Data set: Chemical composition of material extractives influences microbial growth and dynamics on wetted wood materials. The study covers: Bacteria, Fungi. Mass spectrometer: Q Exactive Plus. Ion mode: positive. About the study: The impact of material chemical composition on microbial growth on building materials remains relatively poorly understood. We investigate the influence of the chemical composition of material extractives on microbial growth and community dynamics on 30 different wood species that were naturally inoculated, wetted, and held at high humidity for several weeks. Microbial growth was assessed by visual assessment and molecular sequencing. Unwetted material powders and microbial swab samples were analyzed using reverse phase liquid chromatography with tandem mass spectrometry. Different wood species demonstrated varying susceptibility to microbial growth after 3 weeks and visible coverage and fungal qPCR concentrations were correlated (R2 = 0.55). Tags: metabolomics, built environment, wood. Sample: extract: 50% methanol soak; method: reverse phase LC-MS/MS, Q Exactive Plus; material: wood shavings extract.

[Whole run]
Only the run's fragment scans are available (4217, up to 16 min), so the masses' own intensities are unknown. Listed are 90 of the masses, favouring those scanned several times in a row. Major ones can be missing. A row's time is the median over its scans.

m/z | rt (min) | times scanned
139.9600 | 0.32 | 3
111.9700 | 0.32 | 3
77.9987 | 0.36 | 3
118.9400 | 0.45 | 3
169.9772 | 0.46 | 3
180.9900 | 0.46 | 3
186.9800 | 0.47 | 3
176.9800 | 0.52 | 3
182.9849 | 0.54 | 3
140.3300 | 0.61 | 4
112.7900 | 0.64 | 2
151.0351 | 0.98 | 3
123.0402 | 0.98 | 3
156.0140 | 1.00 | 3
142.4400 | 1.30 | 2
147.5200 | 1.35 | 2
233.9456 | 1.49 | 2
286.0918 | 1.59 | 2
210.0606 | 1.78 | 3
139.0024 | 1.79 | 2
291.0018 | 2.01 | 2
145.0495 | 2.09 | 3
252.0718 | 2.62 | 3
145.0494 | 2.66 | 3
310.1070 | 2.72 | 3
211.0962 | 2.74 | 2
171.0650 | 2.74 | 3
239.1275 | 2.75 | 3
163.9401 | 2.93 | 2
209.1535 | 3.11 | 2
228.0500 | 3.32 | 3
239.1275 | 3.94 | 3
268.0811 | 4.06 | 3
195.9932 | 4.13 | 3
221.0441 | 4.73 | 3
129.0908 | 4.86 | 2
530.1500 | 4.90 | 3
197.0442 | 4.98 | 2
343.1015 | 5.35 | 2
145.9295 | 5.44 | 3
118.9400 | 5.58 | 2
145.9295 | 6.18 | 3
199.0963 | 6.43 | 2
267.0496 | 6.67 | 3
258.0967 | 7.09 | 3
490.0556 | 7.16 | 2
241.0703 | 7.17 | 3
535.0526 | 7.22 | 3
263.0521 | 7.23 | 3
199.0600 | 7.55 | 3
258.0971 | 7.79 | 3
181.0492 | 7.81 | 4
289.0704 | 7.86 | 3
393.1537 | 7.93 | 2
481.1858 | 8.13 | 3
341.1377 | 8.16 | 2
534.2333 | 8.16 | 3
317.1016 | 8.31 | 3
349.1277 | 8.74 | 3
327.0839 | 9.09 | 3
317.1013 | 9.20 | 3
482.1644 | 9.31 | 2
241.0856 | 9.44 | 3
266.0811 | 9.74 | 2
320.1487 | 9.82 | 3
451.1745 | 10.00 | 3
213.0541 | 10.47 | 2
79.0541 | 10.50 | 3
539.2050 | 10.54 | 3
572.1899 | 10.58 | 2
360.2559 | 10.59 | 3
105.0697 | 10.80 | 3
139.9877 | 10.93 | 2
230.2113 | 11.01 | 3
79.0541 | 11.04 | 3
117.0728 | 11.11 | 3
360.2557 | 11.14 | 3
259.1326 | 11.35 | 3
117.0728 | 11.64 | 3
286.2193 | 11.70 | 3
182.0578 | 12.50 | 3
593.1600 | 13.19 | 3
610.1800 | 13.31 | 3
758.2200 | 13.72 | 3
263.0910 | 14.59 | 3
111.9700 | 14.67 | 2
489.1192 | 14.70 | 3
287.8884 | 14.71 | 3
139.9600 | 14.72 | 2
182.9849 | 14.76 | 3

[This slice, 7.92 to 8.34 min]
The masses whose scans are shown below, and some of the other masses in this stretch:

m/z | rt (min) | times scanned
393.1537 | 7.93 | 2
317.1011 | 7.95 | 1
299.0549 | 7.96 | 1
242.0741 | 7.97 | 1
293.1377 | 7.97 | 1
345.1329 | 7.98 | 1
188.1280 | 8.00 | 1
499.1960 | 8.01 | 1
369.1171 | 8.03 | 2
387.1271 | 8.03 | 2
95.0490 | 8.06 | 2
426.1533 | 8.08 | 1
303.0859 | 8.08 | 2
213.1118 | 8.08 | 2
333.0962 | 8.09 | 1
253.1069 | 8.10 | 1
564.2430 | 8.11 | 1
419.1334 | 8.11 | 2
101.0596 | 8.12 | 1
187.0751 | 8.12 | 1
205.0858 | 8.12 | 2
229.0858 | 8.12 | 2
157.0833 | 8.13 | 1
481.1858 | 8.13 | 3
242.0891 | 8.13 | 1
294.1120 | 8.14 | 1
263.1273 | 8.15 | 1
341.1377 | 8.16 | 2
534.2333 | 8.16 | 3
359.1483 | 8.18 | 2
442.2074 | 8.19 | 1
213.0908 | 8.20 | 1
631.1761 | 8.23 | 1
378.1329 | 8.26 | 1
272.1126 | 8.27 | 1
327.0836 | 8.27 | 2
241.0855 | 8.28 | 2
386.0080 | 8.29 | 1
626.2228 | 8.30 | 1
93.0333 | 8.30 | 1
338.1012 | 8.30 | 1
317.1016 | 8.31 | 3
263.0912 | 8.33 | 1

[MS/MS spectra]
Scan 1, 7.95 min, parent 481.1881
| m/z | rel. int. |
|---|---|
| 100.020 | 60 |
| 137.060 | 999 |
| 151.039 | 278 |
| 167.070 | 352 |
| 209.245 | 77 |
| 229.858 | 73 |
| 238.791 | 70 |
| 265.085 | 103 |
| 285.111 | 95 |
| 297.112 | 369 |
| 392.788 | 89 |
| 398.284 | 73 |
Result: Ion formula probably C27H29O8+.
Peaks:
297.112: C18H17O4+
285.111: C17H17O4+
265.085: C17H13O3+
167.070: C9H11O3+
151.039: C8H7O3+
137.060: C8H9O2+

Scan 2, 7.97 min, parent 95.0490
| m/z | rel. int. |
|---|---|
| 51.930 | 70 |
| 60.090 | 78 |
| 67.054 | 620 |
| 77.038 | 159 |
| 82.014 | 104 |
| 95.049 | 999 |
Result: The ion is C6H7O+.
Peaks:
95.049: precursor
77.038: C6H5+
67.054: C5H7+

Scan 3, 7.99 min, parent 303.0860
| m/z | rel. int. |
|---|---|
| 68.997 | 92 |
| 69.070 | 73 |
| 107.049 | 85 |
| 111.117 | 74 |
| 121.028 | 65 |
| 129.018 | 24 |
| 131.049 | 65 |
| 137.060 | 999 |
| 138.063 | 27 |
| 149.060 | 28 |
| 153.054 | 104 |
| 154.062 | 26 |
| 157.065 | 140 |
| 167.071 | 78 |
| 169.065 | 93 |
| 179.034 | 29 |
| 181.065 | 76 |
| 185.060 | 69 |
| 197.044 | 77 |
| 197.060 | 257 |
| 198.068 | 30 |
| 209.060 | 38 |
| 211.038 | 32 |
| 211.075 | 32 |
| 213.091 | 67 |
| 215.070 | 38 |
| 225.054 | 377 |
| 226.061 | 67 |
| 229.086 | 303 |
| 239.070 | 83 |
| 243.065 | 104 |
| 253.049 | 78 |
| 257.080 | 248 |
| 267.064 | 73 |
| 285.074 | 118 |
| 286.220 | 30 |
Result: Likely formula C16H14O6 ([M+H]+, ion C16H15O6+).
Peaks:
285.074: C16H13O5+
267.064: C16H11O4+
257.080: C15H13O4+
253.049: C15H9O4+
243.065: C14H11O4+
239.070: C15H11O3+
229.086: C14H13O3+
225.054: C14H9O3+
213.091: C14H13O2+
197.060: C13H9O2+
197.044: C9H9O5+
185.060: C12H9O2+
181.065: C13H9O+
169.065: C12H9O+
167.071: C9H11O3+
157.065: C11H9O+
153.054: C8H9O3+
137.060: C8H9O2+
131.049: C9H7O+
121.028: C7H5O2+
107.049: C7H7O+
69.070: C5H9+
68.997: C3HO2+

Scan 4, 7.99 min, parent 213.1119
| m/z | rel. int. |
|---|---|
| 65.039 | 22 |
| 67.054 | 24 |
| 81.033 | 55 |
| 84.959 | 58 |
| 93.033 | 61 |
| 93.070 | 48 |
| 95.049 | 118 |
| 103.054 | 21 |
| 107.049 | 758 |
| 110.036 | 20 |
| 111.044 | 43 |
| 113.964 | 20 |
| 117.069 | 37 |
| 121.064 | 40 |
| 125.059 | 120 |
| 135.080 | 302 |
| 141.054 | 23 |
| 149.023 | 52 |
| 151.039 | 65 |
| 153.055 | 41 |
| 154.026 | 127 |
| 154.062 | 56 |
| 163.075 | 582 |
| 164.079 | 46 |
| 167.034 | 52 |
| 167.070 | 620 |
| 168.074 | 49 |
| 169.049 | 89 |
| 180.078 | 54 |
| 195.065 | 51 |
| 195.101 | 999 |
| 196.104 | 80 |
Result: [M+H]+ of C11H16O4; best candidate, uncertain: 4-(3-hydroxypropyl)-2,6-dimethoxyphenol, COc1cc(CCCO)cc(OC)c1O. Likely class: Phenols.
Structure candidates for C11H16O4 [M+H]+, most likely first:
4-(3-hydroxypropyl)-2,6-dimethoxyphenol, COc1cc(CCCO)cc(OC)c1O (65%)
none of these (35%)
Peaks:
195.101: C11H15O3+
169.049: C8H9O4+
167.070: C9H11O3+
163.075: C10H11O2+
153.055: C8H9O3+
151.039: C8H7O3+
135.080: C9H11O+
125.059: C7H9O2+
121.064: C8H9O+
111.044: C6H7O2+
107.049: C7H7O+
95.049: C6H7O+
93.070: C7H9+
93.033: C6H5O+
81.033: C5H5O+

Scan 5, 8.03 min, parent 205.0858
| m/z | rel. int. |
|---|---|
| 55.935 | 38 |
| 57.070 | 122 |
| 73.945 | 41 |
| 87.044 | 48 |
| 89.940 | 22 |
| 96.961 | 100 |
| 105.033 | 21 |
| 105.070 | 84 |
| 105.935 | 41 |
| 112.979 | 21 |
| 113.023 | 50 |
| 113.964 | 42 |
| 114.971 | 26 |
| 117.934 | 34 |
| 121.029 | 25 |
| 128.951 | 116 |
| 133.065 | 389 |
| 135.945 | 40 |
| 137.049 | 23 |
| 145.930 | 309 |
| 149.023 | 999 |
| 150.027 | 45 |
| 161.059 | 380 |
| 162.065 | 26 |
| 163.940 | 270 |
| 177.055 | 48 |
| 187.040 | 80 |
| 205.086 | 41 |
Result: Ion formula probably C12H13O3+.
Structure candidates for C12H14O4 [M+H-H2O]+, most likely first:
Monobutyl phthalate, CCCCOC(=O)c1ccccc1C(=O)O (15%)
none of these (85%)
Peaks:
205.086: precursor
177.055: C10H9O3+
161.059: C10H9O2+
149.023: C8H5O3+
133.065: C9H9O+
113.023: C5H5O3+
105.070: C8H9+
87.044: C4H7O2+
57.070: C4H9+

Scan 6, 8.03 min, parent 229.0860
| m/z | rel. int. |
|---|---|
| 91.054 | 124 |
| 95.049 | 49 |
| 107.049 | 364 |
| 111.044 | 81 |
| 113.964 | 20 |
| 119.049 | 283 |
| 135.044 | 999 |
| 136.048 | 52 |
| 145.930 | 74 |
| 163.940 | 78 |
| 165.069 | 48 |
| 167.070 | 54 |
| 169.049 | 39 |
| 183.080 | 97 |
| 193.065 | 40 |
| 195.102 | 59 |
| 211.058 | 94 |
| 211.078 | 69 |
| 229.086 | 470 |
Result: Tentatively O=C1C=C(C=Cc2ccc(O)cc2)C=C(O)C1 or a related isomer (C14H12O3, [M+H]+). Likely class: Stilbenes.
Structure candidates for C14H12O3 [M+H]+, most likely first:
O=C1C=C(C=Cc2ccc(O)cc2)C=C(O)C1 (21%)
none of these (79%)
Peaks:
229.086: precursor
193.065: C14H9O+
183.080: C13H11O+
165.069: C13H9+
135.044: C8H7O2+
119.049: C8H7O+
111.044: C6H7O2+
107.049: C7H7O+
95.049: C6H7O+
91.054: C7H7+

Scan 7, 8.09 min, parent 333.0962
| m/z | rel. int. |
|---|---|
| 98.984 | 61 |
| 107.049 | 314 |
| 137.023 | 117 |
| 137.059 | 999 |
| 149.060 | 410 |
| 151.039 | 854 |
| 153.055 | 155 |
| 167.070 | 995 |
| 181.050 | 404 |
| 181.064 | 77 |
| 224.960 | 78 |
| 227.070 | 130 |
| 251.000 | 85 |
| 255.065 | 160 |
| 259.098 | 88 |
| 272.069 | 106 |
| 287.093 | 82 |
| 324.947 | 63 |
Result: Likely formula C17H16O7 ([M+H]+, ion C17H17O7+).
Peaks:
287.093: C16H15O5+
259.098: C15H15O4+
255.065: C15H11O4+
227.070: C14H11O3+
181.064: C13H9O+
181.050: C9H9O4+
167.070: C9H11O3+
153.055: C8H9O3+
151.039: C8H7O3+
149.060: C9H9O2+
137.059: C8H9O2+
137.023: C7H5O3+
107.049: C7H7O+

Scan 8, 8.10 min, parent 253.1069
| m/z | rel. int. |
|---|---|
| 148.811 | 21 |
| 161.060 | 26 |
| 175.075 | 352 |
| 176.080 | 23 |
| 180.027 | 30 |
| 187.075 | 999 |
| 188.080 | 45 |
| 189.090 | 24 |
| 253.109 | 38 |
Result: Likely formula C13H16O5 ([M+H]+, ion C13H17O5+).
Peaks:
253.109: precursor
187.075: C12H11O2+
175.075: C11H11O2+

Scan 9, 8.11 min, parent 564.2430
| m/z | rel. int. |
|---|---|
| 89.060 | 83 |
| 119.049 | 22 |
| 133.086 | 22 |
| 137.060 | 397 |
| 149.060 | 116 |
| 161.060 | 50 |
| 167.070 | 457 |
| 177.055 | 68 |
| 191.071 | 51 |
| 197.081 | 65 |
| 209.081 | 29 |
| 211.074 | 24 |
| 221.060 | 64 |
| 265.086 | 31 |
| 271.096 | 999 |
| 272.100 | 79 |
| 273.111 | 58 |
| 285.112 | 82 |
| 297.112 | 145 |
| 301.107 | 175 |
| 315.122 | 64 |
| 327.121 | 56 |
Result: Likely formula C28H34O11 ([M+NH4]+, ion C28H38NO11+).
Peaks:
327.121: C19H19O5+
315.122: C18H19O5+
301.107: C17H17O5+
297.112: C18H17O4+
285.112: C17H17O4+
273.111: C16H17O4+
271.096: C16H15O4+
221.060: C15H9O2+
197.081: C10H13O4+
191.071: C11H11O3+
177.055: C10H9O3+
167.070: C9H11O3+
161.060: C10H9O2+
149.060: C9H9O2+
137.060: C8H9O2+
89.060: C4H9O2+

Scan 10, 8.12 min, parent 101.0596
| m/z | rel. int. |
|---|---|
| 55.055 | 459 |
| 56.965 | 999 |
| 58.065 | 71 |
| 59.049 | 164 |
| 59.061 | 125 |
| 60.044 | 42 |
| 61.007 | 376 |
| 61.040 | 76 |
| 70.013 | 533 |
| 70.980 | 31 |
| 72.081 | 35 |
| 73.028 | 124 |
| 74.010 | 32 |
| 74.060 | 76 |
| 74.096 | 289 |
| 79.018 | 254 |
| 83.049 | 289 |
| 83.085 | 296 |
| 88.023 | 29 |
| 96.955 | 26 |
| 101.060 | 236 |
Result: The ion is C5H9O2+. Possibly formed in the source. Some main peaks are unassigned, so the spectrum may be mixed.

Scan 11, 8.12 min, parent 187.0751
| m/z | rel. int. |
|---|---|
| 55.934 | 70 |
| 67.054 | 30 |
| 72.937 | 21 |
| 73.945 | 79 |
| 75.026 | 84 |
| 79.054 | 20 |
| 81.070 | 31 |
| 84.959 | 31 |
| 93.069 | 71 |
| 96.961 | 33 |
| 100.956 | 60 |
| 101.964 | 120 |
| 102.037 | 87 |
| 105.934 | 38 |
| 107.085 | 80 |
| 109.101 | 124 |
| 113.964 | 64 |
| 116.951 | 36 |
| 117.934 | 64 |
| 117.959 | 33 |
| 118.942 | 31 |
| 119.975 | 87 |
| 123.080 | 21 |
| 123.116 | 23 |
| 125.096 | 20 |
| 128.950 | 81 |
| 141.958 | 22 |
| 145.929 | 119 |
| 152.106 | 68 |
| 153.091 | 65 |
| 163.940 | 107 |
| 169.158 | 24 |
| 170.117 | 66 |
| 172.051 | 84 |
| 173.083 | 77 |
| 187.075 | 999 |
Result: Ion formula probably C12H11O2+. This ion alone may not settle the call.

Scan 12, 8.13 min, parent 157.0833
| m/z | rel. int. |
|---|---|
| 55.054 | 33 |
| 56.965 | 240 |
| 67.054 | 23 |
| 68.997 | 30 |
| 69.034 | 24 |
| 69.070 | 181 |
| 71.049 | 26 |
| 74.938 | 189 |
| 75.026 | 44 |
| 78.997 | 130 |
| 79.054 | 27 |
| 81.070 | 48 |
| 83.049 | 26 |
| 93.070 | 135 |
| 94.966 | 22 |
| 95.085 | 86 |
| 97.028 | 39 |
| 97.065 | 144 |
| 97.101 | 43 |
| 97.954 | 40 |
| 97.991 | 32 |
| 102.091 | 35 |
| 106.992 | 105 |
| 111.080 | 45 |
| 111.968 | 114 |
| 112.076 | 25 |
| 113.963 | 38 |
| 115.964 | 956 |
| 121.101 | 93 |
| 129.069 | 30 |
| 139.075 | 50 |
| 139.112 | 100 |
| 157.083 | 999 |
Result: Ion formula probably C6H14NaO3+. This ion alone may not settle the call. Some main peaks are unassigned, so the spectrum may be mixed.

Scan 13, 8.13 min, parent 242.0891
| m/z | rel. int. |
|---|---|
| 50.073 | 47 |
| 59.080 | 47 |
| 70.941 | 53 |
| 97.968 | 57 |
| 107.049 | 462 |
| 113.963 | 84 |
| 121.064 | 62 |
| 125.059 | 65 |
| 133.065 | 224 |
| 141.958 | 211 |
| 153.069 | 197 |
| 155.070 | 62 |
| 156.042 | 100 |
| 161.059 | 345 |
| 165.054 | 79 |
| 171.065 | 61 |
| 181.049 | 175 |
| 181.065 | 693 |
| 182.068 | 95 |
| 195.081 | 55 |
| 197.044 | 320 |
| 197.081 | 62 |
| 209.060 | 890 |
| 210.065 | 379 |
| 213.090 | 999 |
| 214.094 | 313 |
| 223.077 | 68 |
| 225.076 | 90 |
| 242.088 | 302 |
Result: Likely formula C15H12O3 ([M+H]+, ion C15H13O3+). What was isolated is the M+1 isotope of that ion.

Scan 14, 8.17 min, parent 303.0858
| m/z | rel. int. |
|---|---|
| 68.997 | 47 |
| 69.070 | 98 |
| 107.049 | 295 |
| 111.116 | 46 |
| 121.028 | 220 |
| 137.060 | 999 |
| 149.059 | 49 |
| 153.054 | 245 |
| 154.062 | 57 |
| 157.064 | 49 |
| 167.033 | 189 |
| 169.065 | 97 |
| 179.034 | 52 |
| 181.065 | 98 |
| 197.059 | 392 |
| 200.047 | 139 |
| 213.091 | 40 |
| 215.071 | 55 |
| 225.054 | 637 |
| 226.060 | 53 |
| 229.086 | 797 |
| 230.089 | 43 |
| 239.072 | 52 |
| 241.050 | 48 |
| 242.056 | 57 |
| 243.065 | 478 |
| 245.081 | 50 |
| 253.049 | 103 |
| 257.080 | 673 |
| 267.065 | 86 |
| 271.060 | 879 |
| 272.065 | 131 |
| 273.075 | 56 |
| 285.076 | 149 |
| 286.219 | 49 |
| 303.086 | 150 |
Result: Likely formula C16H14O6 ([M+H]+, ion C16H15O6+).
Peaks:
303.086: precursor
285.076: C16H13O5+
273.075: C15H13O5+
271.060: C15H11O5+
267.065: C16H11O4+
257.080: C15H13O4+
253.049: C15H9O4+
245.081: C14H13O4+
243.065: C14H11O4+
241.050: C14H9O4+
239.072: C15H11O3+
229.086: C14H13O3+
225.054: C14H9O3+
215.071: C13H11O3+
197.059: C13H9O2+
181.065: C13H9O+
179.034: C9H7O4+
169.065: C12H9O+
167.033: C8H7O4+
157.064: C11H9O+
153.054: C8H9O3+
149.059: C9H9O2+
137.060: C8H9O2+
121.028: C7H5O2+
107.049: C7H7O+
69.070: C5H9+
68.997: C3HO2+

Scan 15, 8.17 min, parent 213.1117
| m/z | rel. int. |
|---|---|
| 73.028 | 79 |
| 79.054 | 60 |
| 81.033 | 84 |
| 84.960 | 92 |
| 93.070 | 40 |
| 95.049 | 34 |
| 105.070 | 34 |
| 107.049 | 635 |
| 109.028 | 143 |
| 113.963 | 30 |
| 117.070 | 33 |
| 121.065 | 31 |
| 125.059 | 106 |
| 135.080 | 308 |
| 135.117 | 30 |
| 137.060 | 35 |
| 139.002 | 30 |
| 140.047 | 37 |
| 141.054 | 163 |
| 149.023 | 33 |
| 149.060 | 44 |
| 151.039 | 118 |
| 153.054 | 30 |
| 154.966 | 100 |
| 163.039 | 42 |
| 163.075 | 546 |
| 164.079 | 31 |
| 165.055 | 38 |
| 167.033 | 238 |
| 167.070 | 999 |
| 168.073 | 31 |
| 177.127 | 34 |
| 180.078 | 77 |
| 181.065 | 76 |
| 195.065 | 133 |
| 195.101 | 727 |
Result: [M+H]+ of C11H16O4; best candidate, uncertain: 4-(3-hydroxypropyl)-2,6-dimethoxyphenol, COc1cc(CCCO)cc(OC)c1O.
Structure candidates for C11H16O4 [M+H]+, most likely first:
4-(3-hydroxypropyl)-2,6-dimethoxyphenol, COc1cc(CCCO)cc(OC)c1O (64%)
none of these (36%)
Peaks:
195.101: C11H15O3+
167.070: C9H11O3+
163.075: C10H11O2+
151.039: C8H7O3+
149.060: C9H9O2+
141.054: C7H9O3+
135.080: C9H11O+
125.059: C7H9O2+
109.028: C6H5O2+
107.049: C7H7O+
81.033: C5H5O+
79.054: C6H7+
73.028: C3H5O2+

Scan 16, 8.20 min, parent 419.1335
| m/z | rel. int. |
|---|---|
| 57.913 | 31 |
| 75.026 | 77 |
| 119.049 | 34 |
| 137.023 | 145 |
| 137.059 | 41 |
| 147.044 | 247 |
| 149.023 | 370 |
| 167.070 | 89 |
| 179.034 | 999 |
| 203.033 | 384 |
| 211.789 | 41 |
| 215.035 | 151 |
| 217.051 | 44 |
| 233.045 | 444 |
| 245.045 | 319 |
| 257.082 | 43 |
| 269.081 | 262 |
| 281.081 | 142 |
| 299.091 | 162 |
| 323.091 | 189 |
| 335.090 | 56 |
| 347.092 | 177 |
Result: Tentatively O=C1CC(c2ccc(O)cc2)Oc2c1ccc(O)c2C1OC(CO)C(O)C(O)C1O or a related isomer (C21H22O9, [M+H]+).
Peaks:
347.092: C21H15O5+
335.090: C20H15O5+
323.091: C19H15O5+
299.091: C17H15O5+
281.081: C17H13O4+
269.081: C16H13O4+
257.082: C15H13O4+
245.045: C13H9O5+
233.045: C12H9O5+
217.051: C12H9O4+
215.035: C12H7O4+
203.033: C11H7O4+
179.034: C9H7O4+
167.070: C9H11O3+
149.023: C8H5O3+
147.044: C9H7O2+
137.059: C8H9O2+
137.023: C7H5O3+

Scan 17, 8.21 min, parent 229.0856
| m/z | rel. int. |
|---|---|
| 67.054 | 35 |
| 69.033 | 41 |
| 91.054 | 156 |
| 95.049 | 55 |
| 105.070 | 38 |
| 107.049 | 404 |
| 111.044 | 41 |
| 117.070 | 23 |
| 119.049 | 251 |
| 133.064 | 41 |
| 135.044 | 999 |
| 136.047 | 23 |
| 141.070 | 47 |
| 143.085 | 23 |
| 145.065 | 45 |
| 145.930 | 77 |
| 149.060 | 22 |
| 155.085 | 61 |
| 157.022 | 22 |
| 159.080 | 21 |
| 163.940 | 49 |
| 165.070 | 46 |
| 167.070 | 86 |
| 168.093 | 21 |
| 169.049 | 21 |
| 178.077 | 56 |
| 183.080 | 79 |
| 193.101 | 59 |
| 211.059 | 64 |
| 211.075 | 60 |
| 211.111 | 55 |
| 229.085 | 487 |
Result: Tentatively O=C1C=C(C=Cc2ccc(O)cc2)C=C(O)C1 or a related isomer (C14H12O3, [M+H]+).
Structure candidates for C14H12O3 [M+H]+, most likely first:
O=C1C=C(C=Cc2ccc(O)cc2)C=C(O)C1 (21%)
none of these (79%)
Peaks:
229.085: precursor
211.075: C14H11O2+
183.080: C13H11O+
165.070: C13H9+
155.085: C12H11+
145.065: C10H9O+
141.070: C11H9+
135.044: C8H7O2+
133.064: C9H9O+
119.049: C8H7O+
111.044: C6H7O2+
107.049: C7H7O+
95.049: C6H7O+
91.054: C7H7+
69.033: C4H5O+

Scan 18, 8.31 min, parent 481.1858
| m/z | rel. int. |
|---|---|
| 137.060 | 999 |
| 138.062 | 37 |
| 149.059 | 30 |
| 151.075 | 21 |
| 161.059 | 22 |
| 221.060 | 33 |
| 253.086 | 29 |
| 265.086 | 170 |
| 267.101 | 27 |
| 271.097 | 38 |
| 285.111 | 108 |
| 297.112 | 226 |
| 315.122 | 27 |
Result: Ion formula probably C27H29O8+.
Peaks:
297.112: C18H17O4+
285.111: C17H17O4+
265.086: C17H13O3+
137.060: C8H9O2+

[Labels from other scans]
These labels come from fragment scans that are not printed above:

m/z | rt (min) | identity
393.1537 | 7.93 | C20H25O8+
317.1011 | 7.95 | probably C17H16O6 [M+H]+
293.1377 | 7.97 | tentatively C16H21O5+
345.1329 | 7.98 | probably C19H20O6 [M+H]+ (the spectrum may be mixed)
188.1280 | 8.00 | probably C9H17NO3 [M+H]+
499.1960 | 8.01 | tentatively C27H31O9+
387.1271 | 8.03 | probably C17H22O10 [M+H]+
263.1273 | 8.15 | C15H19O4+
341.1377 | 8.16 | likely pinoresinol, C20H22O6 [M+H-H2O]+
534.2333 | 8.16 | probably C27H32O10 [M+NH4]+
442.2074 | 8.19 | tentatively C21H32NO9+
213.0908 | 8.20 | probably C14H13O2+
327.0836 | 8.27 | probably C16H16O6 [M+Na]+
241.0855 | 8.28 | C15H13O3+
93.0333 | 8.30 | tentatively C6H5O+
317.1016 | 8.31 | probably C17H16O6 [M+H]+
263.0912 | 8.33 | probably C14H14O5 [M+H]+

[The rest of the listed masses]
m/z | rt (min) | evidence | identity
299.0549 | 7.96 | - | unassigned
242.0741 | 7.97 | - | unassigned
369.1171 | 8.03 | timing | probably [M+H-H2O]+ of the molecule that gives 387.1271 (C17H22O10)
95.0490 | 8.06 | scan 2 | C6H7O+
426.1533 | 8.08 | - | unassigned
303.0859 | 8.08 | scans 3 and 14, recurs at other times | probably C16H14O6 [M+H]+ (perhaps background, or a peak's tail)
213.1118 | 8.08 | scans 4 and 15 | tentatively 4-(3-hydroxypropyl)-2,6-dimethoxyphenol, C11H16O4 [M+H]+
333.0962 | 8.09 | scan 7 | probably C17H16O7 [M+H]+
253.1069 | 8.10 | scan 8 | probably C13H16O5 [M+H]+
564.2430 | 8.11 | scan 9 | probably C28H34O11 [M+NH4]+
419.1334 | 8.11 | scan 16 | tentatively O=C1CC(c2ccc(O)cc2)Oc2c1ccc(O)c2C1OC(CO)C(O)C(O)C1O or an isomer, C21H22O9 [M+H]+
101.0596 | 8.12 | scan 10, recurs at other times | probably C5H9O2+ (the spectrum may be mixed) (perhaps background, or a peak's tail)
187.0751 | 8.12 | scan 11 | tentatively C12H11O2+
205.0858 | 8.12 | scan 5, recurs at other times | tentatively C12H13O3+ (perhaps background, or a peak's tail)
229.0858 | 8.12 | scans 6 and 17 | tentatively O=C1C=C(C=Cc2ccc(O)cc2)C=C(O)C1 or an isomer, C14H12O3 [M+H]+
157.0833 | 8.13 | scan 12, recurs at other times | tentatively C6H14NaO3+ (the spectrum may be mixed) (perhaps background, or a peak's tail)
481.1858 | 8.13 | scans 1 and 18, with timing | probably [M+H-2H2O]+ of the molecule that gives 534.2333 (C27H32O10)
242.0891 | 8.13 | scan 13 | perhaps an isotope peak of C15H13O3+
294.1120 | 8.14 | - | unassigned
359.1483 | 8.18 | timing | probably [M+H]+ of the molecule that gives 341.1377 (likely pinoresinol)
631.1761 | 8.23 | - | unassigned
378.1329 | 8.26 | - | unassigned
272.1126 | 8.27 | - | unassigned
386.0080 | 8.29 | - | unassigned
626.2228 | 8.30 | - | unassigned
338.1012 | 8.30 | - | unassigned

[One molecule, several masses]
- At 8.03 min, 2 masses probably come from one molecule, C17H22O10: 387.1271 [M+H]+ and 369.1171 [M+H-H2O]+.
- At 8.16 min, 2 masses probably come from one molecule, likely pinoresinol (C20H22O6): 341.1377 [M+H-H2O]+ and 359.1483 [M+H]+.
- At 8.16 min, 2 masses probably come from one molecule, C27H32O10: 534.2333 [M+NH4]+ and 481.1858 [M+H-2H2O]+.